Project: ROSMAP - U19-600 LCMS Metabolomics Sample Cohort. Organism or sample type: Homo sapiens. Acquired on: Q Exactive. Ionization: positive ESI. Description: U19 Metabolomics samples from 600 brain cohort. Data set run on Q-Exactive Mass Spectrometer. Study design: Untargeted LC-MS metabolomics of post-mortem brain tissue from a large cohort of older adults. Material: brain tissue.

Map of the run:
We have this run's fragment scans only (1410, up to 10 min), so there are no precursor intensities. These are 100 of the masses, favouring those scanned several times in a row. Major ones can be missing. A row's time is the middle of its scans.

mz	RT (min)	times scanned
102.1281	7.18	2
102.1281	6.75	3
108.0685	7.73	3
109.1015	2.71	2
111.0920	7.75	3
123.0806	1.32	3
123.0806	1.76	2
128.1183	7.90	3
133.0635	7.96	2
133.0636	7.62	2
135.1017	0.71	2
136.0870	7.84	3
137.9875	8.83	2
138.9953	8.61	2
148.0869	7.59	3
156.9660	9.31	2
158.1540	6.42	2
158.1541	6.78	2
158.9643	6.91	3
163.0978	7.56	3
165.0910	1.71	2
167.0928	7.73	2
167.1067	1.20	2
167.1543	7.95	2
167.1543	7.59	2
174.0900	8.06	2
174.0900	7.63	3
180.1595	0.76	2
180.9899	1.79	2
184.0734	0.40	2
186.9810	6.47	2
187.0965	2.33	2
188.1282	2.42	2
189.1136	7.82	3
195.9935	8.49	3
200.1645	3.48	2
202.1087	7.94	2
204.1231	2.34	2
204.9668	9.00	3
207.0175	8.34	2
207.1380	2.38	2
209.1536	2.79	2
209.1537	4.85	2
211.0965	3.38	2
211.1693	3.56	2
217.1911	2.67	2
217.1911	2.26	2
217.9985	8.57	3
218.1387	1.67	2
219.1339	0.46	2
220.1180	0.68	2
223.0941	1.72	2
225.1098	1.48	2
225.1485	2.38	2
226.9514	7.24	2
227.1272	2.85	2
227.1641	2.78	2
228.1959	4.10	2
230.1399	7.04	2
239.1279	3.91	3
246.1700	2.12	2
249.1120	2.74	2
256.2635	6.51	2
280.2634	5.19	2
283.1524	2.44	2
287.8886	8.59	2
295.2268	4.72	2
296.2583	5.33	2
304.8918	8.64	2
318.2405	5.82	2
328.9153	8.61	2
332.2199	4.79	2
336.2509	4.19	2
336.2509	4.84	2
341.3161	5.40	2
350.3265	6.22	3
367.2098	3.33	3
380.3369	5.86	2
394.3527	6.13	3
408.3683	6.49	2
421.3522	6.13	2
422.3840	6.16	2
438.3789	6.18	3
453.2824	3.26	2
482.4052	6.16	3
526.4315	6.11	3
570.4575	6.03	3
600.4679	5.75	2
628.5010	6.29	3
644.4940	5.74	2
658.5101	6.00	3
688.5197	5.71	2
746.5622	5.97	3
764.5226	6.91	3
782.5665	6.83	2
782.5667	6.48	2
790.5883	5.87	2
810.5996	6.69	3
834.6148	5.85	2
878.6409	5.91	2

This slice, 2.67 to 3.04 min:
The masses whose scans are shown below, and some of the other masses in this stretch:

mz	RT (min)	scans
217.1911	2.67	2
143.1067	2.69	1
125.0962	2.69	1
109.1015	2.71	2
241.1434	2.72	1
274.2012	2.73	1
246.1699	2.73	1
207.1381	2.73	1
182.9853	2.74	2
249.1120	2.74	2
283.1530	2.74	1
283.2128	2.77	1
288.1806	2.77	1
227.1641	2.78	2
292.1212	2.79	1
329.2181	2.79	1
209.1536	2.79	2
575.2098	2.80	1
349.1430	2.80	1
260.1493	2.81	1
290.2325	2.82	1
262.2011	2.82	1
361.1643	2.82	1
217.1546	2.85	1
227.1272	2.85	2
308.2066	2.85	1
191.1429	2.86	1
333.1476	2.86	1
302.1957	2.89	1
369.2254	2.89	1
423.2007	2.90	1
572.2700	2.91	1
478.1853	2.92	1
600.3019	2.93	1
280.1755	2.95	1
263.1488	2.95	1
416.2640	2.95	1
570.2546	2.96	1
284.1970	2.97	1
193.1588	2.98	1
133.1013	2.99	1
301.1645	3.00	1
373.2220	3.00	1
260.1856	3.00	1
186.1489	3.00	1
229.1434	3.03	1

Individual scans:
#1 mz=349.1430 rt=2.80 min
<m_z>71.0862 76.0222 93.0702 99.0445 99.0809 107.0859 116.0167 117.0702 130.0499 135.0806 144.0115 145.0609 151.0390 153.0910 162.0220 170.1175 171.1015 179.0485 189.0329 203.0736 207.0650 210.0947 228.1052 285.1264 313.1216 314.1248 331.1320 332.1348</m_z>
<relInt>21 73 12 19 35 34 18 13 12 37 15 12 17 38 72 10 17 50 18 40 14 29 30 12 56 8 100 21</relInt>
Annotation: Likely formula C14H24N2O6S ([M+H]+, ion C14H25N2O6S+). Confidence 0.90. Likely class: Carboxylic acids and derivatives.
Structure candidates for C14H24N2O6S [M+H]+, most likely first:
- CCCCCC(=O)C(CC(=O)O)SCC(N)C(=O)NCC(=O)O (in silico), p=10%
- something else, p=90%
Fragment ions:
- m/z 71.0862 C5H11+
- m/z 76.0222 C2H6NS+
- m/z 93.0702 C7H9+
- m/z 99.0445 C5H7O2+
- m/z 99.0809 C6H11O+
- m/z 107.0859 C8H11+
- m/z 116.0167 C4H6NOS+
- m/z 117.0702 C9H9+
- m/z 130.0499 C5H8NO3+
- m/z 135.0806 C9H11O+
- m/z 144.0115 C5H6NO2S+
- m/z 145.0609 C5H9N2O3+
- m/z 151.0390 C8H7O3+
- m/z 153.0910 C9H13O2+
- m/z 162.0220 C5H8NO3S+
- m/z 170.1175 C9H16NO2+
- m/z 171.1015 C9H15O3+
- m/z 179.0485 C5H11N2O3S+
- m/z 189.0329 C6H9N2O3S+
- m/z 203.0736 C9H15O3S+
- m/z 207.0650 C11H11O4+
- m/z 210.0947 C11H16NOS+
- m/z 228.1052 C11H18NO2S+
- m/z 285.1264 C13H21N2O3S+ (CH2O2 + H2O lost)
- m/z 313.1216 C14H21N2O4S+ (2 H2O lost)
- m/z 331.1320 C14H23N2O5S+ (H2O lost)

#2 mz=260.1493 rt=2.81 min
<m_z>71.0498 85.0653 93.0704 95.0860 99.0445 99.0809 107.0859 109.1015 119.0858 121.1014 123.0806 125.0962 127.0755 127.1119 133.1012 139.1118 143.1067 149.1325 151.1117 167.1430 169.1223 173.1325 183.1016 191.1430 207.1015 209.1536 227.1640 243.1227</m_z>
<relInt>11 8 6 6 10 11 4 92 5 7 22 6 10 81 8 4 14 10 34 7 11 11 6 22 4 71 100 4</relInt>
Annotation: Likely formula C12H18O5 ([M+NH4]+, ion C12H22NO5+). Confidence 0.96.
Fragment ions:
- m/z 71.0498 C4H7O+
- m/z 85.0653 C5H9O+
- m/z 93.0704 C7H9+
- m/z 95.0860 C7H11+
- m/z 99.0445 C5H7O2+
- m/z 99.0809 C6H11O+
- m/z 107.0859 C8H11+
- m/z 109.1015 C8H13+
- m/z 119.0858 C9H11+
- m/z 121.1014 C9H13+
- m/z 123.0806 C8H11O+
- m/z 125.0962 C8H13O+
- m/z 127.0755 C7H11O2+
- m/z 127.1119 C8H15O+
- m/z 133.1012 C10H13+
- m/z 139.1118 C9H15O+
- m/z 143.1067 C8H15O2+
- m/z 149.1325 C11H17+
- m/z 151.1117 C10H15O+
- m/z 167.1430 C11H19O+ (CH3NO4 lost)
- m/z 169.1223 C10H17O2+ (C2H5NO3 lost)
- m/z 183.1016 C10H15O3+ (C2H7NO2 lost)

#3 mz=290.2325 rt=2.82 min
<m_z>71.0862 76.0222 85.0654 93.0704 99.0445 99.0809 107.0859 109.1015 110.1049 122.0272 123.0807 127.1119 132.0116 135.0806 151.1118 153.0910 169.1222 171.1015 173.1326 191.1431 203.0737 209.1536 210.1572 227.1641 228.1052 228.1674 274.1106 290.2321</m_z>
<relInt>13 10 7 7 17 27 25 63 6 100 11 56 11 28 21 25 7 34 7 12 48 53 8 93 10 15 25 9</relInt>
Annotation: Likely formula C15H28O4 ([M+NH4]+, ion C15H32NO4+). Confidence 0.83.
Fragment ions:
- m/z 71.0862 C5H11+
- m/z 85.0654 C5H9O+
- m/z 93.0704 C7H9+
- m/z 99.0445 C5H7O2+
- m/z 99.0809 C6H11O+
- m/z 107.0859 C8H11+
- m/z 109.1015 C8H13+
- m/z 123.0807 C8H11O+
- m/z 127.1119 C8H15O+
- m/z 135.0806 C9H11O+
- m/z 151.1118 C10H15O+
- m/z 153.0910 C9H13O2+
- m/z 173.1326 C13H17+
- m/z 191.1431 C13H19O+
- m/z 209.1536 C13H21O2+
- m/z 227.1641 C13H23O3+
- m/z 290.2321 C15H32NO4+ (precursor)

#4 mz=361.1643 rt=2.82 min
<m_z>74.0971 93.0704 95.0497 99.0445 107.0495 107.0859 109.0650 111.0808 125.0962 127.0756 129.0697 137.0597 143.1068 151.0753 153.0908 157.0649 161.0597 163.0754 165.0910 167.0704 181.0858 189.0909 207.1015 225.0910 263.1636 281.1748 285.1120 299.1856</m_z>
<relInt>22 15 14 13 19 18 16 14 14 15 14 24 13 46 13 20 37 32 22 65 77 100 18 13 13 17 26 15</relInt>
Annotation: Composition C20H25O6+; not identified further. Confidence 1.00.
Fragment ions:
- m/z 93.0704 C7H9+
- m/z 95.0497 C6H7O+
- m/z 99.0445 C5H7O2+
- m/z 107.0495 C7H7O+
- m/z 107.0859 C8H11+
- m/z 109.0650 C7H9O+
- m/z 111.0808 C7H11O+
- m/z 125.0962 C8H13O+
- m/z 127.0756 C7H11O2+
- m/z 129.0697 C10H9+
- m/z 137.0597 C8H9O2+
- m/z 143.1068 C8H15O2+
- m/z 151.0753 C9H11O2+
- m/z 153.0908 C9H13O2+
- m/z 157.0649 C11H9O+
- m/z 161.0597 C10H9O2+
- m/z 163.0754 C10H11O2+
- m/z 165.0910 C10H13O2+
- m/z 167.0704 C9H11O3+
- m/z 181.0858 C10H13O3+
- m/z 189.0909 C12H13O2+
- m/z 207.1015 C12H15O3+
- m/z 225.0910 C15H13O2+
- m/z 285.1120 C17H17O4+ (C3H8O2 lost)

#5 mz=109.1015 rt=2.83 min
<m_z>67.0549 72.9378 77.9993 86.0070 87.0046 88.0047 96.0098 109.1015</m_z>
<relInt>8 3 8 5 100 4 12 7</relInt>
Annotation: Composition C8H13+; not identified further. This scan alone may not settle the call. Some main peaks are unassigned, so the spectrum may be mixed.

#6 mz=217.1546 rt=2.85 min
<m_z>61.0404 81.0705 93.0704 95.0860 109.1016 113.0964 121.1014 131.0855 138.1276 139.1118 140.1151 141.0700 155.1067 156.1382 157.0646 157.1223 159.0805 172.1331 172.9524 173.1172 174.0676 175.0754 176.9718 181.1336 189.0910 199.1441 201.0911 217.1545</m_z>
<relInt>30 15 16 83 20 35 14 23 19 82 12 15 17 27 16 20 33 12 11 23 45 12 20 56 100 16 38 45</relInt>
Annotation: Likely formula C10H20N2O3 ([M+H]+, ion C10H21N2O3+). This scan alone may not settle the call. Confidence 0.74.
Fragment ions:
- m/z 81.0705 C6H9+
- m/z 93.0704 C7H9+
- m/z 95.0860 C7H11+
- m/z 109.1016 C8H13+
- m/z 113.0964 C7H13O+
- m/z 121.1014 C9H13+
- m/z 138.1276 C9H16N+ (CH5NO3 lost)
- m/z 139.1118 C9H15O+ (CH6N2O2 lost)
- m/z 155.1067 C9H15O2+ (CH6N2O lost)
- m/z 156.1382 C9H18NO+ (CH3NO2 lost)
- m/z 157.1223 C9H17O2+ (CH4N2O lost)
- m/z 172.1331 C9H18NO2+ (CH3NO lost)
- m/z 173.1172 C9H17O3+ (CH4N2 lost)
- m/z 181.1336 C10H17N2O+ (2 H2O lost)
- m/z 199.1441 C10H19N2O2+ (H2O lost)
- m/z 217.1545 C10H21N2O3+ (precursor)

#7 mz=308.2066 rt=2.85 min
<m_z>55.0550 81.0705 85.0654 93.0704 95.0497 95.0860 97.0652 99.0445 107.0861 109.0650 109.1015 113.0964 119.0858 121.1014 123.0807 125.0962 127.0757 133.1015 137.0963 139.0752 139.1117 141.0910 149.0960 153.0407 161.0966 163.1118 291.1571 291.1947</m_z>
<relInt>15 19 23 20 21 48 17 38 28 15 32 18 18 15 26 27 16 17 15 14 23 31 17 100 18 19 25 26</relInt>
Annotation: Likely formula C14H26O6 ([M+NH4]+, ion C14H30NO6+). Confidence 0.77.
Fragment ions:
- m/z 55.0550 C4H7+
- m/z 81.0705 C6H9+
- m/z 85.0654 C5H9O+
- m/z 93.0704 C7H9+
- m/z 95.0497 C6H7O+
- m/z 95.0860 C7H11+
- m/z 97.0652 C6H9O+
- m/z 99.0445 C5H7O2+
- m/z 107.0861 C8H11+
- m/z 109.0650 C7H9O+
- m/z 109.1015 C8H13+
- m/z 113.0964 C7H13O+
- m/z 119.0858 C9H11+
- m/z 121.1014 C9H13+
- m/z 123.0807 C8H11O+
- m/z 125.0962 C8H13O+
- m/z 127.0757 C7H11O2+
- m/z 133.1015 C10H13+
- m/z 137.0963 C9H13O+
- m/z 139.0752 C8H11O2+
- m/z 139.1117 C9H15O+
- m/z 141.0910 C8H13O2+
- m/z 149.0960 C10H13O+
- m/z 161.0966 C11H13O+
- m/z 163.1118 C11H15O+

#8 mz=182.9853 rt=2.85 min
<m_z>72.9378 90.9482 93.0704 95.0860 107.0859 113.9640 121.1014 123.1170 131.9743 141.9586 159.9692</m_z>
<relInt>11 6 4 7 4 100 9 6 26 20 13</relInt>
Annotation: Likely inorganic or metal-containing ion. Confidence 0.80.

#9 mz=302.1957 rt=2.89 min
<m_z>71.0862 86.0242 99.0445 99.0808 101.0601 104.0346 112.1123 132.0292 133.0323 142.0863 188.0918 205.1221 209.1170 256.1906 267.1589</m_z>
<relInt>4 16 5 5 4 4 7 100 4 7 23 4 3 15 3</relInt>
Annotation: Likely formula C15H27NO5 ([M+H]+, ion C15H28NO5+). Confidence 0.87.
Fragment ions:
- m/z 86.0242 C3H4NO2+
- m/z 99.0445 C5H7O2+
- m/z 99.0808 C6H11O+
- m/z 104.0346 C3H6NO3+
- m/z 112.1123 C7H14N+
- m/z 132.0292 C4H6NO4+
- m/z 142.0863 C7H12NO2+
- m/z 188.0918 C8H14NO4+
- m/z 205.1221 C13H17O2+
- m/z 256.1906 C14H26NO3+ (CH2O2 lost)

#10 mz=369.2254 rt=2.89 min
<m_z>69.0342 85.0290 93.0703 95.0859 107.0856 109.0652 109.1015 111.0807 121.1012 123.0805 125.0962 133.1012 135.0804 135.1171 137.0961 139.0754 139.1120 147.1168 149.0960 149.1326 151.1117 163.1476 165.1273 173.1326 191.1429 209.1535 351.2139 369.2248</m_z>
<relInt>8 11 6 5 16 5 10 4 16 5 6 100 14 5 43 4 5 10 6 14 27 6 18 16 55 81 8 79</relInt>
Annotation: Likely formula C18H34O6 ([M+Na]+, ion C18H34NaO6+). This scan alone may not settle the call. Confidence 0.70.
Fragment ions:
- m/z 69.0342 C4H5O+
- m/z 85.0290 C4H5O2+
- m/z 93.0703 C7H9+
- m/z 95.0859 C7H11+
- m/z 107.0856 C8H11+
- m/z 109.0652 C7H9O+
- m/z 109.1015 C8H13+
- m/z 111.0807 C7H11O+
- m/z 121.1012 C9H13+
- m/z 123.0805 C8H11O+
- m/z 125.0962 C8H13O+
- m/z 133.1012 C10H13+
- m/z 135.0804 C9H11O+
- m/z 135.1171 C10H15+
- m/z 137.0961 C9H13O+
- m/z 139.0754 C8H11O2+
- m/z 139.1120 C9H15O+
- m/z 147.1168 C11H15+
- m/z 149.0960 C10H13O+
- m/z 149.1326 C11H17+
- m/z 151.1117 C10H15O+
- m/z 163.1476 C12H19+
- m/z 165.1273 C11H17O+
- m/z 173.1326 C13H17+
- m/z 191.1429 C13H19O+
- m/z 209.1535 C13H21O2+
- m/z 351.2139 C18H32NaO5+ (H2O lost)
- m/z 369.2248 C18H34NaO6+ (precursor)

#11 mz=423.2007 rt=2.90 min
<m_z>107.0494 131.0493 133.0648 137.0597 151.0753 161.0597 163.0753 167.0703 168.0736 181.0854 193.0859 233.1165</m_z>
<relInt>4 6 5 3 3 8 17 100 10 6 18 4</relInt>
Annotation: [M+H]+ of C22H30O8; best candidate, uncertain: 5,5'-Dimethoxysecoisolariciresinol, COc1cc(CC(CO)C(CO)Cc2cc(OC)c(O)c(OC)c2)cc(OC)c1O. Confidence 0.55. Likely class: Dibenzylbutane lignans.
Structure candidates for C22H30O8 [M+H]+, most likely first:
- 5,5'-Dimethoxysecoisolariciresinol, COc1cc(CC(CO)C(CO)Cc2cc(OC)c(O)c(OC)c2)cc(OC)c1O, p=55%
- COc1cc(CC(O)C(O)CC(O)CCc2cc(OC)c(O)c(OC)c2)ccc1O, p=4%
- something else, p=41%
Fragment ions:
- m/z 107.0494 C7H7O+
- m/z 131.0493 C9H7O+
- m/z 133.0648 C9H9O+
- m/z 161.0597 C10H9O2+
- m/z 163.0753 C10H11O2+
- m/z 167.0703 C9H11O3+
- m/z 181.0854 C10H13O3+
- m/z 193.0859 C11H13O3+

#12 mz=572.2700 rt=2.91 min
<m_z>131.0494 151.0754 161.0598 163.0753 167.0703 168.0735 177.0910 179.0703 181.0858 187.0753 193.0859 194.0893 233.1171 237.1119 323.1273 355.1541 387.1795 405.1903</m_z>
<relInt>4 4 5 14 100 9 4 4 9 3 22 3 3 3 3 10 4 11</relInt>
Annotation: Tentatively Ssioriside, COc1cc(CC(CO)C(COC2OCC(O)C(O)C2O)Cc2cc(OC)c(O)c(OC)c2)cc(OC)c1O or a related isomer (C27H38O12, [M+NH4]+). Confidence 0.68. Likely class: Lignan glycosides.
Fragment ions:
- m/z 161.0598 C10H9O2+
- m/z 163.0753 C10H11O2+
- m/z 167.0703 C9H11O3+
- m/z 177.0910 C11H13O2+
- m/z 179.0703 C10H11O3+
- m/z 181.0858 C10H13O3+
- m/z 193.0859 C11H13O3+

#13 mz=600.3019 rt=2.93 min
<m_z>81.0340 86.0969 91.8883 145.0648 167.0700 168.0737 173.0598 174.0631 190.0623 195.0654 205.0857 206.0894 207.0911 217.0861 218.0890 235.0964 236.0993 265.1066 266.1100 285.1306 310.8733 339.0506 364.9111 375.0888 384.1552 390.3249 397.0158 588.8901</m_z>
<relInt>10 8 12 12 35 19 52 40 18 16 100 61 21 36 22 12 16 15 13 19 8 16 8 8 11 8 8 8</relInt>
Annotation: Likely formula C29H42O12 ([M+NH4]+, ion C29H46NO12+). This scan alone may not settle the call. Confidence 0.92.
Fragment ions:
- m/z 81.0340 C5H5O+
- m/z 145.0648 C10H9O+
- m/z 167.0700 C9H11O3+
- m/z 173.0598 C11H9O2+
- m/z 190.0623 C11H10O3+•
- m/z 195.0654 C10H11O4+
- m/z 205.0857 C12H13O3+
- m/z 217.0861 C13H13O3+
- m/z 235.0964 C13H15O4+
- m/z 266.1100 C21H14+•

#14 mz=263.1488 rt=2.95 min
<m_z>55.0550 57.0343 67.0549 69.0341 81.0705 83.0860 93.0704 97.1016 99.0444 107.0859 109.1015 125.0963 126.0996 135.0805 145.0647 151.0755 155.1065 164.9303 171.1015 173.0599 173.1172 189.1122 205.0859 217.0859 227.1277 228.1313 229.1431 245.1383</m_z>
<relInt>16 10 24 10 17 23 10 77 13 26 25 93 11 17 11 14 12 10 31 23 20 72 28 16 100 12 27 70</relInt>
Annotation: Probably MG 9:1;O2, C12H22O6, as [M+H]+. Confidence 0.75.
Fragment ions:
- m/z 55.0550 C4H7+
- m/z 57.0343 C3H5O+
- m/z 67.0549 C5H7+
- m/z 69.0341 C4H5O+
- m/z 81.0705 C6H9+
- m/z 83.0860 C6H11+
- m/z 93.0704 C7H9+
- m/z 97.1016 C7H13+
- m/z 99.0444 C5H7O2+
- m/z 107.0859 C8H11+
- m/z 109.1015 C8H13+
- m/z 125.0963 C8H13O+
- m/z 135.0805 C9H11O+
- m/z 145.0647 C10H9O+
- m/z 151.0755 C9H11O2+
- m/z 155.1065 C9H15O2+
- m/z 171.1015 C9H15O3+ (C3H8O3 lost)
- m/z 173.1172 C9H17O3+ (C3H6O3 lost)
- m/z 189.1122 C9H17O4+ (C3H6O2 lost)
- m/z 227.1277 C12H19O4+ (2 H2O lost)
- m/z 245.1383 C12H21O5+ (H2O lost)

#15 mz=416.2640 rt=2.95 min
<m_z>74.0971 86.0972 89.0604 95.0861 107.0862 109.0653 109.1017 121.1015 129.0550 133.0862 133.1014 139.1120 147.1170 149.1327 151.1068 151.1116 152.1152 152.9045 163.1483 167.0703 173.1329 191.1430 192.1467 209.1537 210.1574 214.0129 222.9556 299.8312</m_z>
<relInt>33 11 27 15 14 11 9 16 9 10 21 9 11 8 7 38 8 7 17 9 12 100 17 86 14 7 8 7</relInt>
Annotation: Tentative composition C21H38NO7+. Confidence 0.55.
Fragment ions:
- m/z 74.0971 C4H12N+
- m/z 86.0972 C5H12N+
- m/z 89.0604 C4H9O2+
- m/z 95.0861 C7H11+
- m/z 107.0862 C8H11+
- m/z 109.0653 C7H9O+
- m/z 109.1017 C8H13+
- m/z 121.1015 C9H13+
- m/z 129.0550 C6H9O3+
- m/z 133.0862 C6H13O3+
- m/z 133.1014 C10H13+
- m/z 139.1120 C9H15O+
- m/z 147.1170 C11H15+
- m/z 149.1327 C11H17+
- m/z 151.1116 C10H15O+
- m/z 163.1483 C12H19+
- m/z 167.0703 C9H11O3+
- m/z 173.1329 C13H17+
- m/z 191.1430 C13H19O+
- m/z 209.1537 C13H21O2+

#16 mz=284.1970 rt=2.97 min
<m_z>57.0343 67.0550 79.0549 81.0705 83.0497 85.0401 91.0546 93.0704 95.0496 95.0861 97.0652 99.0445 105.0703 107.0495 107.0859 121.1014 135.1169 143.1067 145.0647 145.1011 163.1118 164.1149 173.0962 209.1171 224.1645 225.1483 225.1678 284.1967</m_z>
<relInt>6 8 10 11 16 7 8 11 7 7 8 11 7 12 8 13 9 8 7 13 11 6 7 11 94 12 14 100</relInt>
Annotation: Tentative composition C14H26N3O3+. This scan alone may not settle the call. Confidence 0.86.
Fragment ions:
- m/z 57.0343 C3H5O+
- m/z 67.0550 C5H7+
- m/z 79.0549 C6H7+
- m/z 81.0705 C6H9+
- m/z 83.0497 C5H7O+
- m/z 85.0401 C3H5N2O+
- m/z 91.0546 C7H7+
- m/z 93.0704 C7H9+
- m/z 95.0496 C6H7O+
- m/z 95.0861 C7H11+
- m/z 97.0652 C6H9O+
- m/z 99.0445 C5H7O2+
- m/z 105.0703 C8H9+
- m/z 107.0495 C7H7O+
- m/z 107.0859 C8H11+
- m/z 121.1014 C9H13+
- m/z 135.1169 C10H15+
- m/z 143.1067 C8H15O2+
- m/z 145.0647 C10H9O+
- m/z 145.1011 C11H13+
- m/z 163.1118 C11H15O+
- m/z 173.0962 C12H13O+
- m/z 209.1171 C12H17O3+ (C2H9N3 lost)
- m/z 224.1645 C13H22NO2+ (CH4N2O lost)
- m/z 225.1483 C13H21O3+ (CH5N3 lost)
- m/z 284.1967 C14H26N3O3+ (precursor)

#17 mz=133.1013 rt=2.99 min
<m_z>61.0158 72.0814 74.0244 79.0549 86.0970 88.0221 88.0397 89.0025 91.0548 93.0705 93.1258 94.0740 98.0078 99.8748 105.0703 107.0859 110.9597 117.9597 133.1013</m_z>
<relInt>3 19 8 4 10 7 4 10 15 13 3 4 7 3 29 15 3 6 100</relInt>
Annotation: Neutral losses: C2H4 to 105.0703, C3H6 to 91.0548. Small ions: 107.0859 C8H11+, 105.0703 C8H9+, 93.0705 C7H9+, 91.0548 C7H7+.

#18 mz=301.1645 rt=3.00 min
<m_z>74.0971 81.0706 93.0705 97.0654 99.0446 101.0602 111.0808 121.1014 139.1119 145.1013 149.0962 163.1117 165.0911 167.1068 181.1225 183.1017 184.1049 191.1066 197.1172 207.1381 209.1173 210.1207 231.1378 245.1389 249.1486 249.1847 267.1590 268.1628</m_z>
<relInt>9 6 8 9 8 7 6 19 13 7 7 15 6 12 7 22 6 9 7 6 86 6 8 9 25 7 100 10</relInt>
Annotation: Composition C15H25O6+; not identified further. Confidence 0.93.
Fragment ions:
- m/z 81.0706 C6H9+
- m/z 93.0705 C7H9+
- m/z 97.0654 C6H9O+
- m/z 99.0446 C5H7O2+
- m/z 101.0602 C5H9O2+
- m/z 111.0808 C7H11O+
- m/z 121.1014 C9H13+
- m/z 139.1119 C9H15O+
- m/z 145.1013 C11H13+
- m/z 149.0962 C10H13O+
- m/z 163.1117 C11H15O+
- m/z 165.0911 C10H13O2+
- m/z 167.1068 C10H15O2+
- m/z 181.1225 C11H17O2+
- m/z 183.1017 C10H15O3+
- m/z 191.1066 C12H15O2+
- m/z 197.1172 C11H17O3+
- m/z 207.1381 C13H19O2+ (C2H6O4 lost)
- m/z 209.1173 C12H17O3+ (C3H8O3 lost)
- m/z 245.1389 C12H21O5+ (C3H4O lost)

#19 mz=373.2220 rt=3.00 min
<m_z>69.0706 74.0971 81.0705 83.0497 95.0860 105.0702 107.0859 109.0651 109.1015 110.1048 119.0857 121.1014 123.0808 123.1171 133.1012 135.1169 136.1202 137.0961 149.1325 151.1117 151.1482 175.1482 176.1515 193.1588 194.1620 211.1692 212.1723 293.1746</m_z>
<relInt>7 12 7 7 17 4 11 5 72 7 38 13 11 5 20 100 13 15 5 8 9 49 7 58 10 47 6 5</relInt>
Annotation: Likely formula C19H32O7 ([M+H]+, ion C19H33O7+). Confidence 0.98.
Structure candidates for C19H32O7 [M+H]+, most likely first:
- CC1=CC(=O)CC(C)(C)C1CCC(C)OC1OC(CO)C(O)C(O)C1O, p=12%
- something else, p=88%
Fragment ions:
- m/z 69.0706 C5H9+
- m/z 81.0705 C6H9+
- m/z 83.0497 C5H7O+
- m/z 95.0860 C7H11+
- m/z 105.0702 C8H9+
- m/z 107.0859 C8H11+
- m/z 109.0651 C7H9O+
- m/z 109.1015 C8H13+
- m/z 119.0857 C9H11+
- m/z 121.1014 C9H13+
- m/z 123.0808 C8H11O+
- m/z 123.1171 C9H15+
- m/z 133.1012 C10H13+
- m/z 135.1169 C10H15+
- m/z 137.0961 C9H13O+
- m/z 149.1325 C11H17+
- m/z 151.1117 C10H15O+
- m/z 151.1482 C11H19+
- m/z 175.1482 C13H19+
- m/z 193.1588 C13H21O+
- m/z 211.1692 C13H23O2+
- m/z 293.1746 C17H25O4+

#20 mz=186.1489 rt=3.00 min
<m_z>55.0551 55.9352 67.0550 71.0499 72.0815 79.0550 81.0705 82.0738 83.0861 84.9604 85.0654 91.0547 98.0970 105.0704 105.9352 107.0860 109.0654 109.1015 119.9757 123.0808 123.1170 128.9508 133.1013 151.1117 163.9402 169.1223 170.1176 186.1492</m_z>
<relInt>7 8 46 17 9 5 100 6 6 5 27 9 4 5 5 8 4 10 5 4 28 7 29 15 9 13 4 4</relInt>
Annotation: Likely formula C10H16O2 ([M+NH4]+, ion C10H20NO2+). Confidence 0.80.
Fragment ions:
- m/z 55.0551 C4H7+
- m/z 67.0550 C5H7+
- m/z 71.0499 C4H7O+
- m/z 79.0550 C6H7+
- m/z 81.0705 C6H9+
- m/z 83.0861 C6H11+
- m/z 85.0654 C5H9O+
- m/z 91.0547 C7H7+
- m/z 105.0704 C8H9+
- m/z 107.0860 C8H11+
- m/z 109.0654 C7H9O+
- m/z 109.1015 C8H13+ (C2H7NO2 lost)
- m/z 123.0808 C8H11O+
- m/z 123.1170 C9H15+ (CH5NO2 lost)
- m/z 133.1013 C10H13+ (2 H2O + NH3 lost)
- m/z 151.1117 C10H15O+ (H2O + NH3 lost)
- m/z 169.1223 C10H17O2+ (NH3 lost)
- m/z 170.1176 C9H16NO2+ (CH4 lost)
- m/z 186.1492 C10H20NO2+ (precursor)

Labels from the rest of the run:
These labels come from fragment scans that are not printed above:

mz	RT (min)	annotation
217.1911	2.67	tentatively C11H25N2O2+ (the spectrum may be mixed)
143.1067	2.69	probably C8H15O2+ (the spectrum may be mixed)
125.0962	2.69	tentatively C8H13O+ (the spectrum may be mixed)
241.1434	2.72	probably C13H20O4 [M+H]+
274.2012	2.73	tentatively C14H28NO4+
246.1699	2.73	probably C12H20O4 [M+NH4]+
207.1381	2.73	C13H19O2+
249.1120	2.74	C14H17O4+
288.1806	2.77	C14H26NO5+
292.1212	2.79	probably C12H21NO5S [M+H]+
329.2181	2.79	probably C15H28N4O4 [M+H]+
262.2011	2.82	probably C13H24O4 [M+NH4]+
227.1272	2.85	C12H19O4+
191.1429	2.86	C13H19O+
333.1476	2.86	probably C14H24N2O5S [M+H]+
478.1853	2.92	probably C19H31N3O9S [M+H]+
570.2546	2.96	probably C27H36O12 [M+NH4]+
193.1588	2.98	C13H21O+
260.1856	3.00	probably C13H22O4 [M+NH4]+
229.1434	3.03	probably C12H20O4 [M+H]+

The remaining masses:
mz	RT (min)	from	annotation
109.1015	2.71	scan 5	probably C8H13+ (the spectrum may be mixed)
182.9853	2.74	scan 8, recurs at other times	probably an inorganic or metal-containing ion (perhaps background, or a peak's tail)
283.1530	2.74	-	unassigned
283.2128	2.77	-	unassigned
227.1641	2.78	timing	probably [M+H-H2O]+ of the molecule that gives 262.2011 (C13H24O4)
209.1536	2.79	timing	probably [M+H-2H2O]+ of the molecule that gives 262.2011 (C13H24O4)
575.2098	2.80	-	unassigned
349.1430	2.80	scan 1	probably C14H24N2O6S [M+H]+
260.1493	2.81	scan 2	probably C12H18O5 [M+NH4]+
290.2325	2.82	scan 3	probably C15H28O4 [M+NH4]+
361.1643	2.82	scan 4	C20H25O6+
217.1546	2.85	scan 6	probably C10H20N2O3 [M+H]+
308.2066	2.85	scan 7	probably C14H26O6 [M+NH4]+
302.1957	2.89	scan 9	probably C15H27NO5 [M+H]+
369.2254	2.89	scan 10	probably C18H34O6 [M+Na]+
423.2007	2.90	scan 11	tentatively 5,5'-Dimethoxysecoisolariciresinol, C22H30O8 [M+H]+
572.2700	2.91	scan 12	tentatively Ssioriside or an isomer, C27H38O12 [M+NH4]+
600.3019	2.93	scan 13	probably C29H42O12 [M+NH4]+
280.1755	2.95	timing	probably [M+NH4]+ of the molecule that gives 263.1488 (likely MG 9:1;O2)
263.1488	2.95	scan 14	likely MG 9:1;O2, C12H22O6 [M+H]+
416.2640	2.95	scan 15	tentatively C21H38NO7+
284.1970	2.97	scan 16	tentatively C14H26N3O3+
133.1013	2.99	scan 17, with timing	probably [M+H-2H2O]+ of the molecule that gives 186.1489 (C10H16O2)
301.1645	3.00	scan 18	C15H25O6+
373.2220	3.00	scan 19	probably C19H32O7 [M+H]+
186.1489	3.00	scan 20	probably C10H16O2 [M+NH4]+

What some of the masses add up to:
- At 2.82 min, 3 masses probably come from one molecule, C13H24O4: 262.2011 [M+NH4]+, 227.1641 [M+H-H2O]+ and 209.1536 [M+H-2H2O]+.
- At 2.95 min, 2 masses probably come from one molecule, likely MG 9:1;O2 (C12H22O6): 263.1488 [M+H]+ and 280.1755 [M+NH4]+.
- At 3.00 min, 2 masses probably come from one molecule, C10H16O2: 186.1489 [M+NH4]+ and 133.1013 [M+H-2H2O]+.